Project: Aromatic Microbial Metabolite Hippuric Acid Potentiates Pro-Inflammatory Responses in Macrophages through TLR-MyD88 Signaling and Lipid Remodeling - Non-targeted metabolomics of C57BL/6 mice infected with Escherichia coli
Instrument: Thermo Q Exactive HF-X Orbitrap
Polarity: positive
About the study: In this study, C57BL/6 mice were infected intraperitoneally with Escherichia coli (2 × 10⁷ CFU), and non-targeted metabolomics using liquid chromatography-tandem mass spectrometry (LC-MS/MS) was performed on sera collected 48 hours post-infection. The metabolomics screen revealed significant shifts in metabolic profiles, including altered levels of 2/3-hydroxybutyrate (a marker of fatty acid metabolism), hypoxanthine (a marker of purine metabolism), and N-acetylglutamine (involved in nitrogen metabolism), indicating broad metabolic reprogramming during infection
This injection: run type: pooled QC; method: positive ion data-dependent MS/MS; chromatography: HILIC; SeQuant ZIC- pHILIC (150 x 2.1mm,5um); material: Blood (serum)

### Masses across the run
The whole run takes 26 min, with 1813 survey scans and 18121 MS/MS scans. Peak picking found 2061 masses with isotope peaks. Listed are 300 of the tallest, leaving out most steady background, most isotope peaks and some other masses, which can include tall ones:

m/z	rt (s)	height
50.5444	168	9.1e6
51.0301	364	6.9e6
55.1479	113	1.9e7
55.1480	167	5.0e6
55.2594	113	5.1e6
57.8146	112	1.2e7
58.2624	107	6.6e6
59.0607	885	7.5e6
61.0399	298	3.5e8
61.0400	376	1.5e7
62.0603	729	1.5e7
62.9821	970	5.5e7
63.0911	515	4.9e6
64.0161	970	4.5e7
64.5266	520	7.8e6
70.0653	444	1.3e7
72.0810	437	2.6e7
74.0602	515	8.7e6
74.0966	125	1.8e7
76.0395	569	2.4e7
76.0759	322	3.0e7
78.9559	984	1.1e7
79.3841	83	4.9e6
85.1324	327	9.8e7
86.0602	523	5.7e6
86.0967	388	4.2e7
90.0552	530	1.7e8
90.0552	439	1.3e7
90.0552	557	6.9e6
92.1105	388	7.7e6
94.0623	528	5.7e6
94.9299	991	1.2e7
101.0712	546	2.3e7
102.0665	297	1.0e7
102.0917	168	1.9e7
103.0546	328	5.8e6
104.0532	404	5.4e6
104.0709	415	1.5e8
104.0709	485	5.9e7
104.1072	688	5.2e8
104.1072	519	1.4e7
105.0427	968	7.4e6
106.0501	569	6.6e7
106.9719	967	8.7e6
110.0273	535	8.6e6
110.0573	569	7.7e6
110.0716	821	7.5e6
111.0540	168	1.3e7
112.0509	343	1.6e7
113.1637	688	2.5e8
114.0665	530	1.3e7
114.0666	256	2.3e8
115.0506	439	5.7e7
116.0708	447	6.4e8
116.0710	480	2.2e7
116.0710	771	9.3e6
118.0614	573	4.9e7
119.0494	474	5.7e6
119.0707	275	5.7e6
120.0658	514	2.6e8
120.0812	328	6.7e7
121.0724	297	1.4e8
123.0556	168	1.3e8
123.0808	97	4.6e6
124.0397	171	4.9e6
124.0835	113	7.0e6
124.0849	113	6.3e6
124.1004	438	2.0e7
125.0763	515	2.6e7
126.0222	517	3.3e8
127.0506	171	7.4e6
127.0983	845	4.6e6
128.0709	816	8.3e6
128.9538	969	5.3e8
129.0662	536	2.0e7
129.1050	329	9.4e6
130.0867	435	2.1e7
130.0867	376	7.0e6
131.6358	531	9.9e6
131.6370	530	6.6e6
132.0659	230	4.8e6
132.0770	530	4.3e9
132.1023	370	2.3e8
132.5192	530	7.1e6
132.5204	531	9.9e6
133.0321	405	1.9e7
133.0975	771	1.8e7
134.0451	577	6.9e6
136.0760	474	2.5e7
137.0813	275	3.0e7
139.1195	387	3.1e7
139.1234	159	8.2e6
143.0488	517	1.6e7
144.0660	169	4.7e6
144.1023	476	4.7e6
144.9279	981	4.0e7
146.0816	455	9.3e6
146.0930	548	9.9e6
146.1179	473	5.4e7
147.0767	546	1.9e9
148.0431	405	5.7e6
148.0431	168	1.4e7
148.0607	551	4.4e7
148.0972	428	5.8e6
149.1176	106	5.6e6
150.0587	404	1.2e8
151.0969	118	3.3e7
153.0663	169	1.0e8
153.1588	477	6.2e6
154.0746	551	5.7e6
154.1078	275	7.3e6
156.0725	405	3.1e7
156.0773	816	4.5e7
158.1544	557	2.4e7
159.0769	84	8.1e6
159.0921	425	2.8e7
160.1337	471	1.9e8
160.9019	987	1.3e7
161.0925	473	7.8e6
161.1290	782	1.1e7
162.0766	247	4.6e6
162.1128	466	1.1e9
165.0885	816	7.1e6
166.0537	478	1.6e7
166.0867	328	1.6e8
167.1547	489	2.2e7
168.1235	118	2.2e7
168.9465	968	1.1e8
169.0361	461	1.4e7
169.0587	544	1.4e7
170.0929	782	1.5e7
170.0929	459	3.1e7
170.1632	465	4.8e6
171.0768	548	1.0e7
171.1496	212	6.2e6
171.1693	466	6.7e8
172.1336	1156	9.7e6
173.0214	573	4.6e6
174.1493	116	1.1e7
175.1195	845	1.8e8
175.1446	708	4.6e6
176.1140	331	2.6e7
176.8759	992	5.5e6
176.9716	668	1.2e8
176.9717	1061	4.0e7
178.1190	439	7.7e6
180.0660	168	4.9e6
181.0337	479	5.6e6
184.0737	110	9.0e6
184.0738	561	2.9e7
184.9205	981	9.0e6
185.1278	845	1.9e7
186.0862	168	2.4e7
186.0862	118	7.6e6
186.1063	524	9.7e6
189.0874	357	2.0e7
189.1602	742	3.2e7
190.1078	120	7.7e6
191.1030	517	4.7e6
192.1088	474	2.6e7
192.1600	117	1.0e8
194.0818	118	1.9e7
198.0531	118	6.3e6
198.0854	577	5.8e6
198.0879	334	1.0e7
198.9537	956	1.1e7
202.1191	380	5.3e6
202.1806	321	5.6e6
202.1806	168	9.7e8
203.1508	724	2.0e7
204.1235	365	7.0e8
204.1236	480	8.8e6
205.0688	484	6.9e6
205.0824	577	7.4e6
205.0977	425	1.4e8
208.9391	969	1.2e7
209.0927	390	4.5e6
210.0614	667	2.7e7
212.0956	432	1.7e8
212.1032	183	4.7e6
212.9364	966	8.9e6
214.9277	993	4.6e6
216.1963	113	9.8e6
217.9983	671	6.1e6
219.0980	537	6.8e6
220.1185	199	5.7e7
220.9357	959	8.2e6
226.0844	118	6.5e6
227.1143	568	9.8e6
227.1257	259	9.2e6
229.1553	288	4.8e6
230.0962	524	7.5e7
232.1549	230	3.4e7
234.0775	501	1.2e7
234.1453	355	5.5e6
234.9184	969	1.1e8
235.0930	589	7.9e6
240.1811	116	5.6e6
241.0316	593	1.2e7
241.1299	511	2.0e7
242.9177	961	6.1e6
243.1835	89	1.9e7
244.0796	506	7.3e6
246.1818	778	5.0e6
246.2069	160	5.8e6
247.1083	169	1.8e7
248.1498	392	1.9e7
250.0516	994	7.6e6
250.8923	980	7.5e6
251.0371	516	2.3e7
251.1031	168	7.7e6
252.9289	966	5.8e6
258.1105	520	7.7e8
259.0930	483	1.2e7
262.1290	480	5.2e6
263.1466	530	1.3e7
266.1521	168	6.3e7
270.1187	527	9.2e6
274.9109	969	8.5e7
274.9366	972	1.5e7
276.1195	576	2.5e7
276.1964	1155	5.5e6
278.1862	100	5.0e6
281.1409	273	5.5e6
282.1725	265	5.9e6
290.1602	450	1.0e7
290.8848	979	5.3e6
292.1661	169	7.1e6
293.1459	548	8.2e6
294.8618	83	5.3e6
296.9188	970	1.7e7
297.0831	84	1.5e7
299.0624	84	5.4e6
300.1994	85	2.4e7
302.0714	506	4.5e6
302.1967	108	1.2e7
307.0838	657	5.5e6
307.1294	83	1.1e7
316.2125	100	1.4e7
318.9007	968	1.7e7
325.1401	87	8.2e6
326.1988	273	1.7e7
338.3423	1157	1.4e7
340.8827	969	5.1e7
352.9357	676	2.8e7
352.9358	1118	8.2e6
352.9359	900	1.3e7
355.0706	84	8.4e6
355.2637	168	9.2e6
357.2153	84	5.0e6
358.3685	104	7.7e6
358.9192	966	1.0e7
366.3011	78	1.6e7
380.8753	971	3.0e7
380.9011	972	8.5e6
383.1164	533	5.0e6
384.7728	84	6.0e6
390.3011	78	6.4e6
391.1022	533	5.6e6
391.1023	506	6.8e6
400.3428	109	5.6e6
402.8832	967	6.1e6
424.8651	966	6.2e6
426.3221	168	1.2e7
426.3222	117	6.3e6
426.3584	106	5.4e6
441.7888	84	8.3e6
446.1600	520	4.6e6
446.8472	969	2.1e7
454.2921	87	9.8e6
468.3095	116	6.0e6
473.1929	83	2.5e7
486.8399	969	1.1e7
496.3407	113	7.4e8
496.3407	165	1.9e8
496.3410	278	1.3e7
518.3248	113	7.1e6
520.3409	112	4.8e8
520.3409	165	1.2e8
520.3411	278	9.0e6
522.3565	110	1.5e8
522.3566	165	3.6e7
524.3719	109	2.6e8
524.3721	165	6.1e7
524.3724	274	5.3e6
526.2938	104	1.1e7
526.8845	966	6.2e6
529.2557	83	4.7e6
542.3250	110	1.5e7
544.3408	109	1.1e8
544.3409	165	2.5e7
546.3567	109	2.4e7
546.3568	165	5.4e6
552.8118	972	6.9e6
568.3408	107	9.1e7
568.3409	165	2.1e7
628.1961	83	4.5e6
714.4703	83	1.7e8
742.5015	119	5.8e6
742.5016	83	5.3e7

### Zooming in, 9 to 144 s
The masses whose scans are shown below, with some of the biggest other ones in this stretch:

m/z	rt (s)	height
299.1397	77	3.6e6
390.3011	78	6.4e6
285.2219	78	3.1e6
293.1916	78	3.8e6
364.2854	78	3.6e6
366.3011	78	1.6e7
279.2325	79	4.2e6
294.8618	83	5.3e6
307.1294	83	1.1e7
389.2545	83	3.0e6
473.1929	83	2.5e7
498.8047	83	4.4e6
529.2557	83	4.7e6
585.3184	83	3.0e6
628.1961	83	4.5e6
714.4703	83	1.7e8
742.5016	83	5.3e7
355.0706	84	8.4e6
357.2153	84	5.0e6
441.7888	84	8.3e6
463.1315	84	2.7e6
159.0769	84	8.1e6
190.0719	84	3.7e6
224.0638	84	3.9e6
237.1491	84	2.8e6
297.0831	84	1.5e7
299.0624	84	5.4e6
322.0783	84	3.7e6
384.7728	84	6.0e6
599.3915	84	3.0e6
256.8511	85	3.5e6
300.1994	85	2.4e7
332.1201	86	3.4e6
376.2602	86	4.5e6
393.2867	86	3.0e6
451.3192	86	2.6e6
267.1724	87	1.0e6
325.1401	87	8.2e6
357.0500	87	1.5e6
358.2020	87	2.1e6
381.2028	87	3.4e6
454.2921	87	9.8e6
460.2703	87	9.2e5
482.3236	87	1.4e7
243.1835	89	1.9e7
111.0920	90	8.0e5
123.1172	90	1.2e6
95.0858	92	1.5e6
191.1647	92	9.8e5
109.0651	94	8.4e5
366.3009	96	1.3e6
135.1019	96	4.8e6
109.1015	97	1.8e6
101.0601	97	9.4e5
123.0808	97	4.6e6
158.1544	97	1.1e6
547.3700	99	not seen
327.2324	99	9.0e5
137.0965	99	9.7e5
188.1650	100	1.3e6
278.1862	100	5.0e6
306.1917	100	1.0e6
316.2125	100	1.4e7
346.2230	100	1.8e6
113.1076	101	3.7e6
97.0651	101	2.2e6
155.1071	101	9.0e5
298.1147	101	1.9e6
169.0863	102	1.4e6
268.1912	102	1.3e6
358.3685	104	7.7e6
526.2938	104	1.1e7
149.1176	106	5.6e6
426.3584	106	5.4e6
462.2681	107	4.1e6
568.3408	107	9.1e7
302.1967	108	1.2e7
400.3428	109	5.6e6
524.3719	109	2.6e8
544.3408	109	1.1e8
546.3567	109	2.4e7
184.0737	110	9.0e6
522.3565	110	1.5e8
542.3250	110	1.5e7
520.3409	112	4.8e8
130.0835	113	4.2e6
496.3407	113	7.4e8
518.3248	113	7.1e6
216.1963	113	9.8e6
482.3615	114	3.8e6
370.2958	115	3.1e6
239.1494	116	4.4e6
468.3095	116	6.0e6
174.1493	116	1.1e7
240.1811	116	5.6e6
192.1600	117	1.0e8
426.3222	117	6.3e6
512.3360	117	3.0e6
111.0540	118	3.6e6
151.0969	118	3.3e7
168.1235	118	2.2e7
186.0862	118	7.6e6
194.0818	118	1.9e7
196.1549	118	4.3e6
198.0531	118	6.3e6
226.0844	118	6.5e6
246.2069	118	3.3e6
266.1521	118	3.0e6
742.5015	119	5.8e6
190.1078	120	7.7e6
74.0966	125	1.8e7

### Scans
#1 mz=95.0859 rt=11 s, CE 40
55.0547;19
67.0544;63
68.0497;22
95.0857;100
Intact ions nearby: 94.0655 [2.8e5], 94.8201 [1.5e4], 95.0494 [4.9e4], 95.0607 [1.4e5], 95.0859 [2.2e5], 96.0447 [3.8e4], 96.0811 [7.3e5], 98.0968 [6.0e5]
Composition C7H11+; not identified further.
Assigned peaks:
- 95.0857 C7H11+ precursor
- 67.0544 C5H7+ (loss of C2H4)
- 55.0547 C4H7+ (loss of C3H4)

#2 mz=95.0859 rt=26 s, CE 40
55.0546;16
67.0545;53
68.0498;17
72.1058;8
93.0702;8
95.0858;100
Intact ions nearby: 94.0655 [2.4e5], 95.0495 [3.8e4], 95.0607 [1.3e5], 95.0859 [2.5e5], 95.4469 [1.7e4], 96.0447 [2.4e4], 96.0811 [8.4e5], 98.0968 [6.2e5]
Composition C7H11+; not identified further. May be an in-source fragment.
Assigned peaks:
- 95.0858 C7H11+ precursor
- 67.0545 C5H7+ (loss of C2H4)
- 55.0546 C4H7+ (loss of C3H4)

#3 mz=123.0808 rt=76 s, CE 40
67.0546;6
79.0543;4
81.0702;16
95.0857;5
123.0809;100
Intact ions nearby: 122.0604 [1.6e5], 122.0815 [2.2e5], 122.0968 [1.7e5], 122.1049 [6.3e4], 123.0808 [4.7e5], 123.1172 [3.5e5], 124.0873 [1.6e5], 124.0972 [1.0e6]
C8H11O+; most likely C8H10O as [M+H]+. No structure assigned.
Possible structures for C8H10O [M+H]+ (probability):
- 0.20 2-Phenylethanol, OCCc1ccccc1
- 0.04 2-Methylbenzyl alcohol, Cc1ccccc1CO
- 0.04 2,6-Xylenol, Cc1cccc(C)c1O
- 0.03 1-Phenylethanol, CC(O)c1ccccc1
- 0.69 not listed
Assigned peaks:
- 123.0809 C8H11O+ precursor
- 95.0857 C7H11+ (loss of CO)
- 81.0702 C6H9+ (loss of C2H2O)
- 79.0543 C6H7+ (loss of C2H4O)
- 67.0546 C5H7+ (loss of C3H4O)

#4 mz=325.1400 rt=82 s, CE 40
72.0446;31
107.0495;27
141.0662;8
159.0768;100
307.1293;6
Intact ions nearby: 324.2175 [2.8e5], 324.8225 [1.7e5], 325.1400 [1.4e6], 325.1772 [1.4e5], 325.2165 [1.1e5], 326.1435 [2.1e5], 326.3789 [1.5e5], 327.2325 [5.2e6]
Best ion formula, uncertain: C15H21N2O6+.
Assigned peaks:
- 307.1293 C15H19N2O5+ (loss of H2O)
- 159.0768 C6H11N2O3+
- 141.0662 C6H9N2O2+
- 107.0495 C7H7O+
- 72.0446 C3H6NO+

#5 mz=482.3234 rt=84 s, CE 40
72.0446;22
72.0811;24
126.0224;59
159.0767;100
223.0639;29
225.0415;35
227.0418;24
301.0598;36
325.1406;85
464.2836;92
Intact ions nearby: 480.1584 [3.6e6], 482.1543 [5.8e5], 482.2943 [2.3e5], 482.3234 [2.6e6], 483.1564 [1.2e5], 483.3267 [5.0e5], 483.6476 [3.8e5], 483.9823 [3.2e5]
Small ions: 159.0767 C6H11N2O3+, 72.0811 C4H10N+, 72.0446 C3H6NO+.

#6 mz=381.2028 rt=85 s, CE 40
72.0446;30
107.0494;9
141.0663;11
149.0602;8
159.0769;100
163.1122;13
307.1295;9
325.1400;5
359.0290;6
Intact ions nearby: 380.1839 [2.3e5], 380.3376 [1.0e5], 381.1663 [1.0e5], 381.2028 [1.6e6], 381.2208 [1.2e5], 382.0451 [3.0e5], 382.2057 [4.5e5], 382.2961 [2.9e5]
Best ion formula, uncertain: C19H29N2O6+.
Assigned peaks:
- 325.1400 C15H21N2O6+ (loss of C4H8)
- 307.1295 C15H19N2O5+ (loss of C4H10O)
- 163.1122 C11H15O+
- 159.0769 C6H11N2O3+
- 149.0602 C9H9O2+
- 141.0663 C6H9N2O2+
- 107.0494 C7H7O+
- 72.0446 C3H6NO+

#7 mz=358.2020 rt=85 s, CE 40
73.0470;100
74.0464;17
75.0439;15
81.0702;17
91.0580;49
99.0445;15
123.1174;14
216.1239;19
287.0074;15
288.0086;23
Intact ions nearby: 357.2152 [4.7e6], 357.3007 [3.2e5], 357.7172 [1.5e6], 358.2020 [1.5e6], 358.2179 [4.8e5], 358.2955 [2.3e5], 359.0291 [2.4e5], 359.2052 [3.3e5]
Best ion formula, uncertain: C21H28NO4+. The call may need more than this one scan. The spectrum may be mixed.

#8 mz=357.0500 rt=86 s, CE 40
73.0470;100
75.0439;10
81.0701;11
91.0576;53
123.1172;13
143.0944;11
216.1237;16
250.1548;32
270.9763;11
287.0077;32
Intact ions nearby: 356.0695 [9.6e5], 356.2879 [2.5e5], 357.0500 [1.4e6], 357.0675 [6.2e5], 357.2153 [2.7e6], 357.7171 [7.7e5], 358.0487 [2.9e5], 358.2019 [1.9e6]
Small ions: 123.1172 C9H15+, 81.0701 C6H9+, 75.0439 C3H7O2+. The spectrum may be mixed.

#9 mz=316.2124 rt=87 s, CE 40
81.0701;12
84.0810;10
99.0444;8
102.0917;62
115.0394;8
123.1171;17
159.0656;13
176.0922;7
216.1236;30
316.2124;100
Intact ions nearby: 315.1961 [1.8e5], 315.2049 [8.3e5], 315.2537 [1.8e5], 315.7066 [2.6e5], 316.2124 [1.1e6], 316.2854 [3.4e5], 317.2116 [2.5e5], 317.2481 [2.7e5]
[M+H]+ of C16H29NO5; a weak lead is COC(=O)CCC(=O)OCCN1C(C)(C)CC(O)CC1(C)C or something close to it.
Possible structures for C16H29NO5 [M+H]+ (probability):
- 0.32 COC(=O)CCC(=O)OCCN1C(C)(C)CC(O)CC1(C)C
- 0.06 C=C(CC(=O)OC)OOCCN1C(C)(C)CC(O)CC1(C)C
- 0.05 COC(=O)CCC(=O)OCCN1C(C)(C)CCC(O)C1(C)C
- 0.03 COC(=O)CCC(=O)OC1CC(C)(C)N(CCO)C(C)(C)C1 (in silico)
- 0.54 not listed
Assigned peaks:
- 316.2124 C16H30NO5+ precursor
- 216.1236 C10H18NO4+
- 176.0922 C7H14NO4+
- 159.0656 C7H11O4+
- 123.1171 C9H15+
- 115.0394 C5H7O3+
- 102.0917 C5H12NO+
- 99.0444 C5H7O2+
- 84.0810 C5H10N+
- 81.0701 C6H9+

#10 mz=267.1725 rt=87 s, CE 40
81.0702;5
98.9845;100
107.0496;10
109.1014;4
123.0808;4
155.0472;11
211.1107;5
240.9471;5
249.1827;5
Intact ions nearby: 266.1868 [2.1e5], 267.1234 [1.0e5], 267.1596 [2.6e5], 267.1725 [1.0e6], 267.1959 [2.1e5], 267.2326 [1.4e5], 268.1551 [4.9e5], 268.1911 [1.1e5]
[M+H]+ of C12H27O4P, probably Tributyl phosphate, CCCCOP(=O)(OCCCC)OCCCC. Class: Organic phosphoric acids and derivatives.
Possible structures for C12H27O4P [M+H]+ (probability):
- 0.78 Tributyl phosphate, CCCCOP(=O)(OCCCC)OCCCC
- 0.07 Triisobutyl phosphate, CC(C)COP(=O)(OCC(C)C)OCC(C)C
- 0.15 not listed
Assigned peaks:
- 211.1107 C8H20O4P+ (loss of C4H8)
- 155.0472 C4H12O4P+
- 123.0808 C8H11O+
- 109.1014 C8H13+
- 107.0496 C7H7O+
- 98.9845 H4O4P+
- 81.0702 C6H9+

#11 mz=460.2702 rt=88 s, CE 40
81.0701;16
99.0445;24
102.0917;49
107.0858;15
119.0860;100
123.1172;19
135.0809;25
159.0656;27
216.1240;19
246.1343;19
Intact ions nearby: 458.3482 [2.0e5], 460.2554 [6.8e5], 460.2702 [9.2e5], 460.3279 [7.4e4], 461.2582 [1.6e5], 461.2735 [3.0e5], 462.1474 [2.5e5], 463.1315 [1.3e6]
The ion is best explained as C26H38NO6+.
Assigned peaks:
- 246.1343 C11H20NO5+
- 216.1240 C10H18NO4+
- 159.0656 C7H11O4+
- 135.0809 C9H11O+
- 123.1172 C9H15+
- 119.0860 C9H11+
- 107.0858 C8H11+
- 102.0917 C5H12NO+
- 99.0445 C5H7O2+
- 81.0701 C6H9+

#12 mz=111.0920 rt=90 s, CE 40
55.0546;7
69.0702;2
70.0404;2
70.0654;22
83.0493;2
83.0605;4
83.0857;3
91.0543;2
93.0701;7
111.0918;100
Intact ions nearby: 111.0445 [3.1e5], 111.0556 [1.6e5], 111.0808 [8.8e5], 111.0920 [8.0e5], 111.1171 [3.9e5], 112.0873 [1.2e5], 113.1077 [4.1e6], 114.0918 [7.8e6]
Composition C6H11N2+; not identified further.
Assigned peaks:
- 111.0918 C6H11N2+ precursor
- 83.0605 C4H7N2+ (loss of C2H4)
- 70.0654 C4H8N+ (loss of C2H3N)
- 69.0702 C5H9+ (loss of CH2N2)
- 55.0546 C4H7+ (loss of C2H4N2)

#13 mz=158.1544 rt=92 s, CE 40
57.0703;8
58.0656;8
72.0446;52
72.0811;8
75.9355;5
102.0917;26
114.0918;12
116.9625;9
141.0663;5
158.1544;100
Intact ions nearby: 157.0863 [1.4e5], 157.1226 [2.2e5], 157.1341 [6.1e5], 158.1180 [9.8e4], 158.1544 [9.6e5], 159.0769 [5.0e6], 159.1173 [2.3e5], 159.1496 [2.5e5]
C9H20NO+; most likely C9H19NO as [M+H]+. No structure assigned.
Assigned peaks:
- 158.1544 C9H20NO+ precursor
- 114.0918 C6H12NO+ (loss of C3H8)
- 102.0917 C5H12NO+ (loss of C4H8)
- 72.0811 C4H10N+ (loss of C5H10O)
- 72.0446 C3H6NO+ (loss of C6H14)
- 58.0656 C3H8N+
- 57.0703 C4H9+

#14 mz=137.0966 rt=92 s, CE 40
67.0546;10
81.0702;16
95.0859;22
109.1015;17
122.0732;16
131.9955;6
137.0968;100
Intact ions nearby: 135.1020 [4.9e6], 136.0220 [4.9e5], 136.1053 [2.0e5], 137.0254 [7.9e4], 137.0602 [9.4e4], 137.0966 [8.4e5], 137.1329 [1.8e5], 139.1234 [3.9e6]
Composition C9H13O+; not identified further.
Assigned peaks:
- 137.0968 C9H13O+ precursor
- 122.0732 C8H10O+•
- 109.1015 C8H13+ (loss of CO)
- 95.0859 C7H11+ (loss of C2H2O)
- 81.0702 C6H9+ (loss of C3H4O)
- 67.0546 C5H7+ (loss of C4H6O)

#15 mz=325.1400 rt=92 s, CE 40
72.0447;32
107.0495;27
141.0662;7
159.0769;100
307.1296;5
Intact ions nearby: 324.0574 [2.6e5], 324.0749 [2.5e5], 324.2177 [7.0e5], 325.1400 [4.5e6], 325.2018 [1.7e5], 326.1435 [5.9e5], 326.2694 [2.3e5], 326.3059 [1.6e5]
Best ion formula, uncertain: C15H21N2O6+.
Assigned peaks:
- 307.1296 C15H19N2O5+ (loss of H2O)
- 159.0769 C6H11N2O3+
- 141.0662 C6H9N2O2+
- 107.0495 C7H7O+
- 72.0447 C3H6NO+

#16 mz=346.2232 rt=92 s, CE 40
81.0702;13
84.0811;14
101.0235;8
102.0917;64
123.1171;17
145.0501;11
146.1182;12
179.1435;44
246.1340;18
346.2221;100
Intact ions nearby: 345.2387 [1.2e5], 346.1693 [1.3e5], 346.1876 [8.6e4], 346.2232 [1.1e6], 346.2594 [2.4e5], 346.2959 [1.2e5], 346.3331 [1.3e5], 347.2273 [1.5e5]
Best ion formula, uncertain: C17H32NO6+. The call may need more than this one scan.
Assigned peaks:
- 346.2221 C17H32NO6+ precursor
- 246.1340 C11H20NO5+
- 179.1435 C12H19O+
- 145.0501 C6H9O4+
- 123.1171 C9H15+
- 101.0235 C4H5O3+
- 81.0702 C6H9+

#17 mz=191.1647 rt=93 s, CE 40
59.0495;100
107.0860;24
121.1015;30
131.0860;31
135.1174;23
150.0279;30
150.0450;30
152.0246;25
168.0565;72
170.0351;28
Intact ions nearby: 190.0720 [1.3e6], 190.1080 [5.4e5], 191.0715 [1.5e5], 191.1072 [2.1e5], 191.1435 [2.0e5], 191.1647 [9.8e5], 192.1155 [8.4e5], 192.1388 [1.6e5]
Best ion formula, uncertain: C10H23O3+.

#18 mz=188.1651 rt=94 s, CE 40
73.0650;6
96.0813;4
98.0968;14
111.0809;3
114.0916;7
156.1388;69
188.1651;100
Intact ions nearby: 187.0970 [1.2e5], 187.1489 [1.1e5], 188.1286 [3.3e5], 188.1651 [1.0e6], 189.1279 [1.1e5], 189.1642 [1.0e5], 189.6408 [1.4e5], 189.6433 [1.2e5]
C10H22NO2+; most likely C10H21NO2 as [M+H]+. No structure assigned.
Assigned peaks:
- 188.1651 C10H22NO2+ precursor
- 156.1388 C9H18NO+ (loss of CH4O)
- 114.0916 C6H12NO+ (loss of C4H10O)
- 111.0809 C7H11O+
- 98.0968 C6H12N+ (loss of C4H10O2)
- 96.0813 C6H10N+
- 73.0650 C4H9O+

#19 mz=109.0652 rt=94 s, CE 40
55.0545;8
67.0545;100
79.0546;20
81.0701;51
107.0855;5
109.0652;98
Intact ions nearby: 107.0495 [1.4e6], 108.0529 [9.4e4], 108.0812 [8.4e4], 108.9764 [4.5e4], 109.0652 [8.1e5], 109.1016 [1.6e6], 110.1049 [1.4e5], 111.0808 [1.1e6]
Composition C7H9O+; not identified further.
Assigned peaks:
- 109.0652 C7H9O+ precursor
- 81.0701 C6H9+ (loss of CO)
- 79.0546 C6H7+ (loss of CH2O)
- 67.0545 C5H7+ (loss of C2H2O)
- 55.0545 C4H7+ (loss of C3H2O)

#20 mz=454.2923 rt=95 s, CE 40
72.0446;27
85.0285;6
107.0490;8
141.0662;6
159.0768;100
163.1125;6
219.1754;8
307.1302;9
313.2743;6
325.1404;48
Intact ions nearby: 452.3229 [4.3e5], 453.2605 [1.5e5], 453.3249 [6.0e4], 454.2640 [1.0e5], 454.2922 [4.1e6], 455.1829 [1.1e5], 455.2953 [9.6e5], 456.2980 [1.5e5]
C23H40N3O6+; most likely C23H36N2O6 as [M+NH4]+. No structure assigned.
Possible structures for C23H36N2O6 [M+NH4]+ (probability):
- 0.23 CC(C)(C)c1cc(CCC(=O)OCCNC(=O)C(=O)NCCO)cc(C(C)(C)C)c1O (in silico)
- 0.77 not listed
Assigned peaks:
- 325.1404 C15H21N2O6+
- 313.2743 C19H37O3+
- 219.1754 C15H23O+
- 163.1125 C11H15O+
- 159.0768 C6H11N2O3+
- 141.0662 C6H9N2O2+
- 107.0490 C7H7O+
- 85.0285 C4H5O2+
- 72.0446 C3H6NO+

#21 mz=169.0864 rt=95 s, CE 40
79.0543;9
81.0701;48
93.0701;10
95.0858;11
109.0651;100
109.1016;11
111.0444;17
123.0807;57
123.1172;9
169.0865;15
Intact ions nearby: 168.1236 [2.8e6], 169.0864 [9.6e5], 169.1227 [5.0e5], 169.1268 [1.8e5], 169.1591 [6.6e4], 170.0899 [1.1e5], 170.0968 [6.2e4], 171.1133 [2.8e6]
C9H13O3+; most likely C9H12O3 as [M+H]+. No structure assigned.
Possible structures for C9H12O3 [M+H]+ (probability):
- 0.27 3-methyl-2-(3-oxobutyl)-2H-furan-5-one, CC(=O)CCC1OC(=O)C=C1C
- 0.14 3,5-dimethyl-5-(2-oxopropyl)furan-2-one, CC(=O)CC1(C)C=C(C)C(=O)O1
- 0.05 CC(=O)CCC1=C(C)COC1=O (in silico)
- 0.54 not listed
Assigned peaks:
- 169.0865 C9H13O3+ precursor
- 123.0807 C8H11O+ (loss of CH2O2)
- 111.0444 C6H7O2+ (loss of C3H6O)
- 109.0651 C7H9O+ (loss of C2H4O2)
- 95.0858 C7H11+ (loss of C2H2O3)
- 93.0701 C7H9+ (loss of C2H4O3)
- 81.0701 C6H9+ (loss of C3H4O3)
- 79.0543 C6H7+ (loss of C3H6O3)

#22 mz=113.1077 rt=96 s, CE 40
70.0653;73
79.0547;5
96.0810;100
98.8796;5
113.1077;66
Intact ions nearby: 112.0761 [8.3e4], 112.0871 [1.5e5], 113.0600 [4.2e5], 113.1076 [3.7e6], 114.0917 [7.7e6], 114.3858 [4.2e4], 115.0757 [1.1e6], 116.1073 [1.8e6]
C6H13N2+; most likely C6H12N2 as [M+H]+. No structure assigned.
Assigned peaks:
- 113.1077 C6H13N2+ precursor
- 96.0810 C6H10N+ (loss of NH3)
- 70.0653 C4H8N+ (loss of C2H5N)

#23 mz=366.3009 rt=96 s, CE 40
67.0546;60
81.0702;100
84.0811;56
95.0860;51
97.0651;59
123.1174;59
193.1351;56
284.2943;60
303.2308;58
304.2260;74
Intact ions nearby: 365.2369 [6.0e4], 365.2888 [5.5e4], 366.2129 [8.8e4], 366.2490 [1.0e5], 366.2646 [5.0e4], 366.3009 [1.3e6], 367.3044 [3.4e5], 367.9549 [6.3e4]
Best ion formula, uncertain: C22H40NO3+.
Assigned peaks:
- 123.1174 C9H15+
- 97.0651 C6H9O+
- 95.0860 C7H11+
- 84.0811 C5H10N+
- 81.0702 C6H9+
- 67.0546 C5H7+

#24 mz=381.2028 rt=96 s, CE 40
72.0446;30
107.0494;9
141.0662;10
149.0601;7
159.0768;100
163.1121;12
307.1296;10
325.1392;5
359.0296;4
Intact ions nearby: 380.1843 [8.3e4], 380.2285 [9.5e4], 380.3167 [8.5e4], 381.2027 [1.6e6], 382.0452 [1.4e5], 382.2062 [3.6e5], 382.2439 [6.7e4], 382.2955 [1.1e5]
C19H29N2O6+; most likely C19H28N2O6 as [M+H]+. No structure assigned.
Assigned peaks:
- 325.1392 C15H21N2O6+ (loss of C4H8)
- 307.1296 C15H19N2O5+ (loss of C4H10O)
- 163.1121 C11H15O+
- 159.0768 C6H11N2O3+
- 149.0601 C9H9O2+
- 141.0662 C6H9N2O2+
- 107.0494 C7H7O+
- 72.0446 C3H6NO+

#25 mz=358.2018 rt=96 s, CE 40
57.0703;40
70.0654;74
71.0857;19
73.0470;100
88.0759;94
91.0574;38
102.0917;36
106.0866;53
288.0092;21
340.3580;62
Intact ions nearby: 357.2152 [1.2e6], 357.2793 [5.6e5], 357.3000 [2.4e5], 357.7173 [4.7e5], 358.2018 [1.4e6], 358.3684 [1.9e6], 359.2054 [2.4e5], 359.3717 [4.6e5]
Best ion formula, uncertain: C21H28NO4+. The spectrum may be mixed.
Possible structures for C21H24O4 [M+NH4]+ (probability):
- 0.23 Bisphenol A diglycidyl ether, CC(C)(c1ccc(OCC2CO2)cc1)c1ccc(OCC2CO2)cc1
- 0.77 not listed
Assigned peaks:
- 106.0866 C4H12NO2+
- 102.0917 C5H12NO+
- 88.0759 C4H10NO+
- 71.0857 C5H11+
- 70.0654 C4H8N+
- 57.0703 C4H9+

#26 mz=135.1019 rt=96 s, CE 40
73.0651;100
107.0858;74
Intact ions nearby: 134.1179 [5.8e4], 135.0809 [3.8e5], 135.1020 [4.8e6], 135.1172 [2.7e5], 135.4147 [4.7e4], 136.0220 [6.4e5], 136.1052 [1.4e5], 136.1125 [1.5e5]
C6H15O3+; most likely C6H14O3 as [M+H]+. No structure assigned.
Possible structures for C6H14O3 [M+H]+ (probability):
- 0.16 2-(2-Ethoxyethoxy)ethanol, CCOCCOCCO
- 0.03 1-methoxy-2-(methoxymethoxy)propane, COCOC(C)COC
- 0.81 not listed
Assigned peaks:
- 73.0651 C4H9O+ (loss of C2H6O2)

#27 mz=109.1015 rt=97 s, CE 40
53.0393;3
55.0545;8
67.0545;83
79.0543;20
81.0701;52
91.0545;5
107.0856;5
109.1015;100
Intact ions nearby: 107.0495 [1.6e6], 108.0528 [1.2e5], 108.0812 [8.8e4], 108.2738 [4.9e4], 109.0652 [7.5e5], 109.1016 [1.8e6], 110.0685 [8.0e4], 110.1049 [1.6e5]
Composition C8H13+; not identified further. May be an in-source fragment.
Assigned peaks:
- 109.1015 C8H13+ precursor
- 81.0701 C6H9+ (loss of C2H4)
- 79.0543 C6H7+ (loss of C2H6)
- 67.0545 C5H7+ (loss of C3H6)
- 55.0545 C4H7+ (loss of C4H6)
- 53.0393 C4H5+ (loss of C4H8)

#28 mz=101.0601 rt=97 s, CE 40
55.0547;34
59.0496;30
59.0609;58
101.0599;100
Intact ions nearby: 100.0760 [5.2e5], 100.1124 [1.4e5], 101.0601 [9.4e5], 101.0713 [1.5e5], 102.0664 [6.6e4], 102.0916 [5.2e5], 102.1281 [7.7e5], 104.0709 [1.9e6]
C5H9O2+; most likely C5H8O2 as [M+H]+. No structure assigned.
Assigned peaks:
- 101.0599 C5H9O2+ precursor
- 59.0496 C3H7O+ (loss of C2H2O)
- 55.0547 C4H7+ (loss of CH2O2)

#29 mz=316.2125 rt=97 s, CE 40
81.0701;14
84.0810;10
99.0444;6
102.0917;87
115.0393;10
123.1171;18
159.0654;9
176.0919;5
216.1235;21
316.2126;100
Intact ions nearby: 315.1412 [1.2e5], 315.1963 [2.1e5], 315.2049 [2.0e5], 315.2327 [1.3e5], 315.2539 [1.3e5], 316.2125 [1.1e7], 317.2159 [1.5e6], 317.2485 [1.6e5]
Composition C16H30NO5+; not identified further.
Assigned peaks:
- 316.2126 C16H30NO5+ precursor
- 216.1235 C10H18NO4+
- 176.0919 C7H14NO4+
- 159.0654 C7H11O4+
- 123.1171 C9H15+
- 115.0393 C5H7O3+
- 102.0917 C5H12NO+
- 99.0444 C5H7O2+
- 84.0810 C5H10N+
- 81.0701 C6H9+

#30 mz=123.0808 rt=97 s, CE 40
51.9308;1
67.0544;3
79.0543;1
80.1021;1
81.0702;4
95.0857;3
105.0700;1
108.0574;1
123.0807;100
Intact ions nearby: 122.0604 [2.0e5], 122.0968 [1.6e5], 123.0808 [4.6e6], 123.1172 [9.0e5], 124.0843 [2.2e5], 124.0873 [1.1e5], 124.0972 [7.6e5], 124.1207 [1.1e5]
Composition C8H11O+; not identified further. Class: Phenols.
Assigned peaks:
- 123.0807 C8H11O+ precursor
- 108.0574 C7H8O+•
- 105.0700 C8H9+ (loss of H2O)
- 95.0857 C7H11+ (loss of CO)
- 81.0702 C6H9+ (loss of C2H2O)
- 79.0543 C6H7+ (loss of C2H4O)
- 67.0544 C5H7+ (loss of C3H4O)

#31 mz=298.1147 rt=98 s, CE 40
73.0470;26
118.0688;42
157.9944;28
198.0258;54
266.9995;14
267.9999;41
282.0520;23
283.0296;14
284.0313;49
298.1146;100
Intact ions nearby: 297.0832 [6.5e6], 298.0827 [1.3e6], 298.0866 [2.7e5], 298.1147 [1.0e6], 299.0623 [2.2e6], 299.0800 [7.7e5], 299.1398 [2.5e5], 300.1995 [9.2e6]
Unassigned. The spectrum may be mixed.

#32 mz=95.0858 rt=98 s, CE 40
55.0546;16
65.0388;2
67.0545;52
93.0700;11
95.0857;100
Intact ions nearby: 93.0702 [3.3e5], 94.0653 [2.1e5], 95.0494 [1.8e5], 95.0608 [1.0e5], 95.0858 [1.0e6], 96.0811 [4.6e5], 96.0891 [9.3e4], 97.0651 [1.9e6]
Comes out with scan 30, which has this ion among its fragments, so it may be a piece formed before the scan. Going by this scan only: Composition C7H11+; not identified further.
Assigned peaks:
- 95.0857 C7H11+ precursor
- 67.0545 C5H7+ (loss of C2H4)
- 65.0388 C5H5+ (loss of C2H6)
- 55.0546 C4H7+ (loss of C3H4)

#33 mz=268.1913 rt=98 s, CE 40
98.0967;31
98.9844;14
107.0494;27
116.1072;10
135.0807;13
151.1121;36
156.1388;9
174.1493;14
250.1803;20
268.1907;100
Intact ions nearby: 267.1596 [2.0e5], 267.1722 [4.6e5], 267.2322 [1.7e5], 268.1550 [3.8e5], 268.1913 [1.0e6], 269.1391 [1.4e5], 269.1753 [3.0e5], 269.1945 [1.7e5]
Composition C15H26NO3+; not identified further.
Assigned peaks:
- 268.1907 C15H26NO3+ precursor
- 250.1803 C15H24NO2+ (loss of H2O)
- 174.1493 C9H20NO2+ (loss of C6H6O)
- 156.1388 C9H18NO+
- 151.1121 C10H15O+
- 135.0807 C9H11O+
- 116.1072 C6H14NO+
- 107.0494 C7H7O+
- 98.0967 C6H12N+

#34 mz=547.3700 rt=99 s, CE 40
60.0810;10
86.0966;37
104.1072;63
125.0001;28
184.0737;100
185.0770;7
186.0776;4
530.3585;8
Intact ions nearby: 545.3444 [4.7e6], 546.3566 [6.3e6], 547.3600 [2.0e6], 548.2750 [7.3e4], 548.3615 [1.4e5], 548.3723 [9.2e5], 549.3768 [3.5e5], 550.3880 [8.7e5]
Small ions: 104.1072 C5H14NO+, 86.0966 C5H12N+, 60.0810 C3H10N+. Commonly read as 104.1072 (choline), though other structures fit.

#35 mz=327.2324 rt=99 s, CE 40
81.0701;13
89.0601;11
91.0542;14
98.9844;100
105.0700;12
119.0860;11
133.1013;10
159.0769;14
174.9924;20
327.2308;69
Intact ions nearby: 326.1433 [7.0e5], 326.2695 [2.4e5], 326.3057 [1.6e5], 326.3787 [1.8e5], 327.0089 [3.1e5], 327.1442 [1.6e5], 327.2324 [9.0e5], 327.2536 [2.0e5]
Small ions: 133.1013 C10H13+, 119.0860 C9H11+, 105.0700 C8H9+, 91.0542 C7H7+, 89.0601 C4H9O2+, 81.0701 C6H9+. The spectrum may be mixed.

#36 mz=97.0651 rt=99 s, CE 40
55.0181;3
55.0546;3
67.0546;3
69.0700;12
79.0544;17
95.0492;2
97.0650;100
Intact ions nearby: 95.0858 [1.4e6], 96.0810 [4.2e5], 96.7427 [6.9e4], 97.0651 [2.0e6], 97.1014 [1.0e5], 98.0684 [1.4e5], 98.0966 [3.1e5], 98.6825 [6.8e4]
Composition C6H9O+; not identified further. Class: Organooxygen compounds. May be an in-source fragment.
Assigned peaks:
- 97.0650 C6H9O+ precursor
- 79.0544 C6H7+ (loss of H2O)
- 69.0700 C5H9+ (loss of CO)
- 67.0546 C5H7+ (loss of CH2O)
- 55.0546 C4H7+ (loss of C2H2O)
- 55.0181 C3H3O+ (loss of C3H6)

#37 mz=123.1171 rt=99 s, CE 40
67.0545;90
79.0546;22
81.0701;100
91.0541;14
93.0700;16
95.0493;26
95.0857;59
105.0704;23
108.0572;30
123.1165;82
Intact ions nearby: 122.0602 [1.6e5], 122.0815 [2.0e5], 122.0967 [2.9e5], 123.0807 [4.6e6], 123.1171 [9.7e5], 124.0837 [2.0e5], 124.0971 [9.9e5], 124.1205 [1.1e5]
Composition C9H15+; not identified further. May be an in-source fragment.
Assigned peaks:
- 123.1165 C9H15+ precursor
- 95.0857 C7H11+ (loss of C2H4)
- 93.0700 C7H9+ (loss of C2H6)
- 81.0701 C6H9+ (loss of C3H6)
- 79.0546 C6H7+ (loss of C3H8)
- 67.0545 C5H7+ (loss of C4H8)

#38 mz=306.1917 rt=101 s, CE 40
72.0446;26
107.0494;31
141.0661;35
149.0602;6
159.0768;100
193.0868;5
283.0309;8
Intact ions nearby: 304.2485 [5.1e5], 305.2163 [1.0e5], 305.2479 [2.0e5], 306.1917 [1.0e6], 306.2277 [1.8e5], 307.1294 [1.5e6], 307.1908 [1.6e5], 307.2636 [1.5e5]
Best ion formula, uncertain: C14H28NO6+. The call may need more than this one scan. Much of the strong signal is not assigned to this ion.

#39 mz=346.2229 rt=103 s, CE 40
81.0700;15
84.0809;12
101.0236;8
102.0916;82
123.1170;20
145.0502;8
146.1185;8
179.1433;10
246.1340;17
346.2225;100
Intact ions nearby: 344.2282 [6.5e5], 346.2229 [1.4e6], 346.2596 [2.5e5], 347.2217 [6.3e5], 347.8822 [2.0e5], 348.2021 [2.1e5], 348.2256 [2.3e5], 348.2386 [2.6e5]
C17H32NO6+; most likely C17H31NO6 as [M+H]+. No structure assigned.
Possible structures for C17H31NO6 [M+H]+ (probability):
- 0.16 CC1(C)CC(O)CC(C)(C)N1CCOC(=O)CCC(=O)OCCO (in silico)
- 0.03 COC(=O)CC(OCCN1C(C)(C)CC(O)CC1(C)C)C(=O)OC
- 0.81 not listed
Assigned peaks:
- 346.2225 C17H32NO6+ precursor
- 246.1340 C11H20NO5+
- 179.1433 C12H19O+
- 146.1185 C7H16NO2+
- 145.0502 C6H9O4+
- 123.1170 C9H15+
- 102.0916 C5H12NO+
- 101.0236 C4H5O3+
- 84.0809 C5H10N+
- 81.0700 C6H9+

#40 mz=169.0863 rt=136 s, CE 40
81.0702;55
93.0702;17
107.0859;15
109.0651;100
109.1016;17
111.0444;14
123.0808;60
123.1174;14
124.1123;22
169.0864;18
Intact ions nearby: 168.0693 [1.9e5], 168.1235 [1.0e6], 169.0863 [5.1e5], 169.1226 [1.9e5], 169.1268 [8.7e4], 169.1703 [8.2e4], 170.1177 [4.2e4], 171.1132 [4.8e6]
Composition C9H13O3+; not identified further.
Possible structures for C9H12O3 [M+H]+ (probability):
- 0.09 3-methyl-2-(3-oxobutyl)-2H-furan-5-one, CC(=O)CCC1OC(=O)C=C1C
- 0.04 Epoxyoxophorone, CC1(C)CC(=O)C2OC2(C)C1=O
- 0.03 2-(3-oxobutyl)cyclopentane-1,3-dione, CC(=O)CCC1C(=O)CCC1=O
- 0.03 CC(=O)CCC1=C(C)COC1=O (in silico)
- 0.81 not listed
Assigned peaks:
- 169.0864 C9H13O3+ precursor
- 123.0808 C8H11O+ (loss of CH2O2)
- 111.0444 C6H7O2+ (loss of C3H6O)
- 109.0651 C7H9O+ (loss of C2H4O2)
- 107.0859 C8H11+ (loss of CH2O3)
- 93.0702 C7H9+ (loss of C2H4O3)
- 81.0702 C6H9+ (loss of C3H4O3)

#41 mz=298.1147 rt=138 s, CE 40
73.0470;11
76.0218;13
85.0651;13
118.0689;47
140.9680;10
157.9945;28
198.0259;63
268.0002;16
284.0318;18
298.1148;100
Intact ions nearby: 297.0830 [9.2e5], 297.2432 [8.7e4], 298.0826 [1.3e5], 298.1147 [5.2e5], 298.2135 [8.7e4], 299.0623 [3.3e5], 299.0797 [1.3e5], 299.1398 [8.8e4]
Small ions: 85.0651 C5H9O+.

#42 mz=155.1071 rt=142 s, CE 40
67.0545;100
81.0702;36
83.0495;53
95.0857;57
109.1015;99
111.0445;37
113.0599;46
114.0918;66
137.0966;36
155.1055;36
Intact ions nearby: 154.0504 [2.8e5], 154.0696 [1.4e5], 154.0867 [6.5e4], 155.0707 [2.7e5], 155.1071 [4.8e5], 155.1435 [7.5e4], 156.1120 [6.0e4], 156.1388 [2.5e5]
C9H15O2+; most likely C9H14O2 as [M+H]+. No structure assigned.
Possible structures for C9H14O2 [M+H]+ (probability):
- 0.10 5-pent-1-enyloxolan-2-one, CCCC=CC1CCC(=O)O1
- 0.90 not listed
Assigned peaks:
- 155.1055 C9H15O2+ precursor
- 137.0966 C9H13O+ (loss of H2O)
- 113.0599 C6H9O2+ (loss of C3H6)
- 111.0445 C6H7O2+ (loss of C3H8)
- 109.1015 C8H13+ (loss of CH2O2)
- 95.0857 C7H11+ (loss of C2H4O2)
- 83.0495 C5H7O+ (loss of C4H8O)
- 81.0702 C6H9+ (loss of C3H6O2)
- 67.0545 C5H7+ (loss of C4H8O2)

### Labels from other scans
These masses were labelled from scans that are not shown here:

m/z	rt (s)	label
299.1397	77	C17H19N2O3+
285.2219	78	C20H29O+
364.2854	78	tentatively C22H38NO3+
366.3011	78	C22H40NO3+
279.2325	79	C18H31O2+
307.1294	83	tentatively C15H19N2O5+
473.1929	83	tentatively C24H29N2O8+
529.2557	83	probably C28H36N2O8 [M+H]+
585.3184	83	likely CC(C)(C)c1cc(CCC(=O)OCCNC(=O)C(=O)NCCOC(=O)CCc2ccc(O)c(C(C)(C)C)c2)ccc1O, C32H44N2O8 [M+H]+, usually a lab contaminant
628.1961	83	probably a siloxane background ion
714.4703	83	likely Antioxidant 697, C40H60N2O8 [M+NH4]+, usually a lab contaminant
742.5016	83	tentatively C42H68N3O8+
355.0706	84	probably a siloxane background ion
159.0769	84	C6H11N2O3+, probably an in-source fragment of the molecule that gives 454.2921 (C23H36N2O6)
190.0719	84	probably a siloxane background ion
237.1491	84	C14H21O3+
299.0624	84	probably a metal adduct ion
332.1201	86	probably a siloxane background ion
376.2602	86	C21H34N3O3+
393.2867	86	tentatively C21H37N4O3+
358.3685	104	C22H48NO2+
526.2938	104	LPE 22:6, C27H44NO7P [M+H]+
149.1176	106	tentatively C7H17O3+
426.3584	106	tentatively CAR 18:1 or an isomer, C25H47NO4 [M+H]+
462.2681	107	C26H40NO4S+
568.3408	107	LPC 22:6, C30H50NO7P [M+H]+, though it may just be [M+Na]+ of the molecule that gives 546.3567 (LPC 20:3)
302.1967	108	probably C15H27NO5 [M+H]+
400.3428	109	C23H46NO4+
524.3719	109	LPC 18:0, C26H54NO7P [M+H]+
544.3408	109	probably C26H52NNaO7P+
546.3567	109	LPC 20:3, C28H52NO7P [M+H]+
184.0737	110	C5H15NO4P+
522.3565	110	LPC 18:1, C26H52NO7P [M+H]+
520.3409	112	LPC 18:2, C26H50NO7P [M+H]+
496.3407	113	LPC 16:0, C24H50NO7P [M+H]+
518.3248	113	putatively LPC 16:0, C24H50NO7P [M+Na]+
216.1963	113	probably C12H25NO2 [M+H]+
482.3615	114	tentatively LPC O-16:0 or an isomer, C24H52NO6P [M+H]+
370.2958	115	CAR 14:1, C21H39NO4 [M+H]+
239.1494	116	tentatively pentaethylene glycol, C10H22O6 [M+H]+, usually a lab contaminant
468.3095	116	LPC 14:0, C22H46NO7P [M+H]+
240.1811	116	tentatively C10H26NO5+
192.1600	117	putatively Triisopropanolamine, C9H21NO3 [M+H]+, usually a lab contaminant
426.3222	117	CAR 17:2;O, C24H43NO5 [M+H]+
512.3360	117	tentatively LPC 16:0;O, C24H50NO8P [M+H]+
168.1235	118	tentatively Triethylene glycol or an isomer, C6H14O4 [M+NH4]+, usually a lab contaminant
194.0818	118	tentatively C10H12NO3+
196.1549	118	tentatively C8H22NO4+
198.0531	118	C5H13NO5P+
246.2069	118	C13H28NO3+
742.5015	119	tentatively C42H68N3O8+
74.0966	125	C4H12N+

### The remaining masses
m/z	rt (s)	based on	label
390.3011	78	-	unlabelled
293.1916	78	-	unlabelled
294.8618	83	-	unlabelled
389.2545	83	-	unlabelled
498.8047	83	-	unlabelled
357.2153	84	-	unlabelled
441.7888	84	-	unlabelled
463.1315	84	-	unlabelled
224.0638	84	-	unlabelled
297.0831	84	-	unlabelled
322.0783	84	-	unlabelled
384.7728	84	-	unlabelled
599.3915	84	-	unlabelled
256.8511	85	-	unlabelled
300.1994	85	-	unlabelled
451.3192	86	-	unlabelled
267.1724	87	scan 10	likely Tributyl phosphate, C12H27O4P [M+H]+, usually a lab contaminant
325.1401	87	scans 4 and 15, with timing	C15H21N2O6+, probably an in-source fragment of the molecule that gives 454.2921 (C23H36N2O6)
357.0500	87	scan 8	unlabelled
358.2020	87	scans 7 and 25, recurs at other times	tentatively C21H28NO4+ (the spectrum may be mixed) (perhaps background, or a peak's tail)
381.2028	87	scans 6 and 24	probably C19H28N2O6 [M+H]+
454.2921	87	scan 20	probably C23H36N2O6 [M+NH4]+
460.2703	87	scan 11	C26H38NO6+
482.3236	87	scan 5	unlabelled
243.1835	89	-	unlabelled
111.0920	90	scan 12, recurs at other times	C6H11N2+ (perhaps background, or a peak's tail)
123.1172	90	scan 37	C9H15+
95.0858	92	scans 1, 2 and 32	C7H11+
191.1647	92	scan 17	tentatively C10H23O3+
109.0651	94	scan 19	C7H9O+
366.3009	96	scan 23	tentatively C22H40NO3+
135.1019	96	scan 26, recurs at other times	probably C6H14O3 [M+H]+ (perhaps background, or a peak's tail)
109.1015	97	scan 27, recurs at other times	C8H13+ (perhaps background, or a peak's tail)
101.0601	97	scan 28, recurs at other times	probably C5H8O2 [M+H]+ (perhaps background, or a peak's tail)
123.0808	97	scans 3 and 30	probably C8H10O [M+H]+
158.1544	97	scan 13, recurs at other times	probably C9H19NO [M+H]+ (perhaps background, or a peak's tail)
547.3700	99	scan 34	unlabelled
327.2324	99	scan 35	unlabelled
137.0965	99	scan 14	C9H13O+
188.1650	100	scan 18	probably C10H21NO2 [M+H]+
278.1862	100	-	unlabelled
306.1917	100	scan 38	tentatively C14H28NO6+ (the spectrum may be mixed)
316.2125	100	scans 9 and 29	tentatively COC(=O)CCC(=O)OCCN1C(C)(C)CC(O)CC1(C)C or an isomer, C16H29NO5 [M+H]+, usually a lab contaminant
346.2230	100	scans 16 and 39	probably C17H31NO6 [M+H]+
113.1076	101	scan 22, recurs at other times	probably C6H12N2 [M+H]+ (perhaps background, or a peak's tail)
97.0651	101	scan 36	C6H9O+
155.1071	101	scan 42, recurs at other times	probably C9H14O2 [M+H]+ (perhaps background, or a peak's tail)
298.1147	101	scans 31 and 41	unlabelled
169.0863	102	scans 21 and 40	probably C9H12O3 [M+H]+
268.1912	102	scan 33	C15H26NO3+
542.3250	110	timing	probably [M+Na]+ of the molecule that gives 520.3409 (LPC 18:2)
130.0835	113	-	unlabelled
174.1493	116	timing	probably [M+H-H2O]+ of the molecule that gives 192.1600 (putatively Triisopropanolamine), usually a lab contaminant
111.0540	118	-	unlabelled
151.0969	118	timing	probably [M+H]+ of the molecule that gives 168.1235 (tentatively Triethylene glycol or an isomer), usually a lab contaminant
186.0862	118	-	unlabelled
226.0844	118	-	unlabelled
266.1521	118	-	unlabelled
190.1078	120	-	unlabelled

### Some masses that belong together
- At 87 s, 3 masses probably come from one molecule, C23H36N2O6: 454.2921 [M+NH4]+, 159.0769 fragment and 325.1401 fragment.
- At 112 s, 2 masses probably come from one molecule, LPC 18:2 (C26H50NO7P): 520.3409 [M+H]+ and 542.3250 [M+Na]+.
- At 117 s, 2 masses probably come from one molecule, putatively Triisopropanolamine (C9H21NO3), usually a lab contaminant: 192.1600 [M+H]+ and 174.1493 [M+H-H2O]+.
- At 118 s, 2 masses probably come from one molecule, tentatively Triethylene glycol or an isomer (C6H14O4), usually a lab contaminant: 168.1235 [M+NH4]+ and 151.0969 [M+H]+.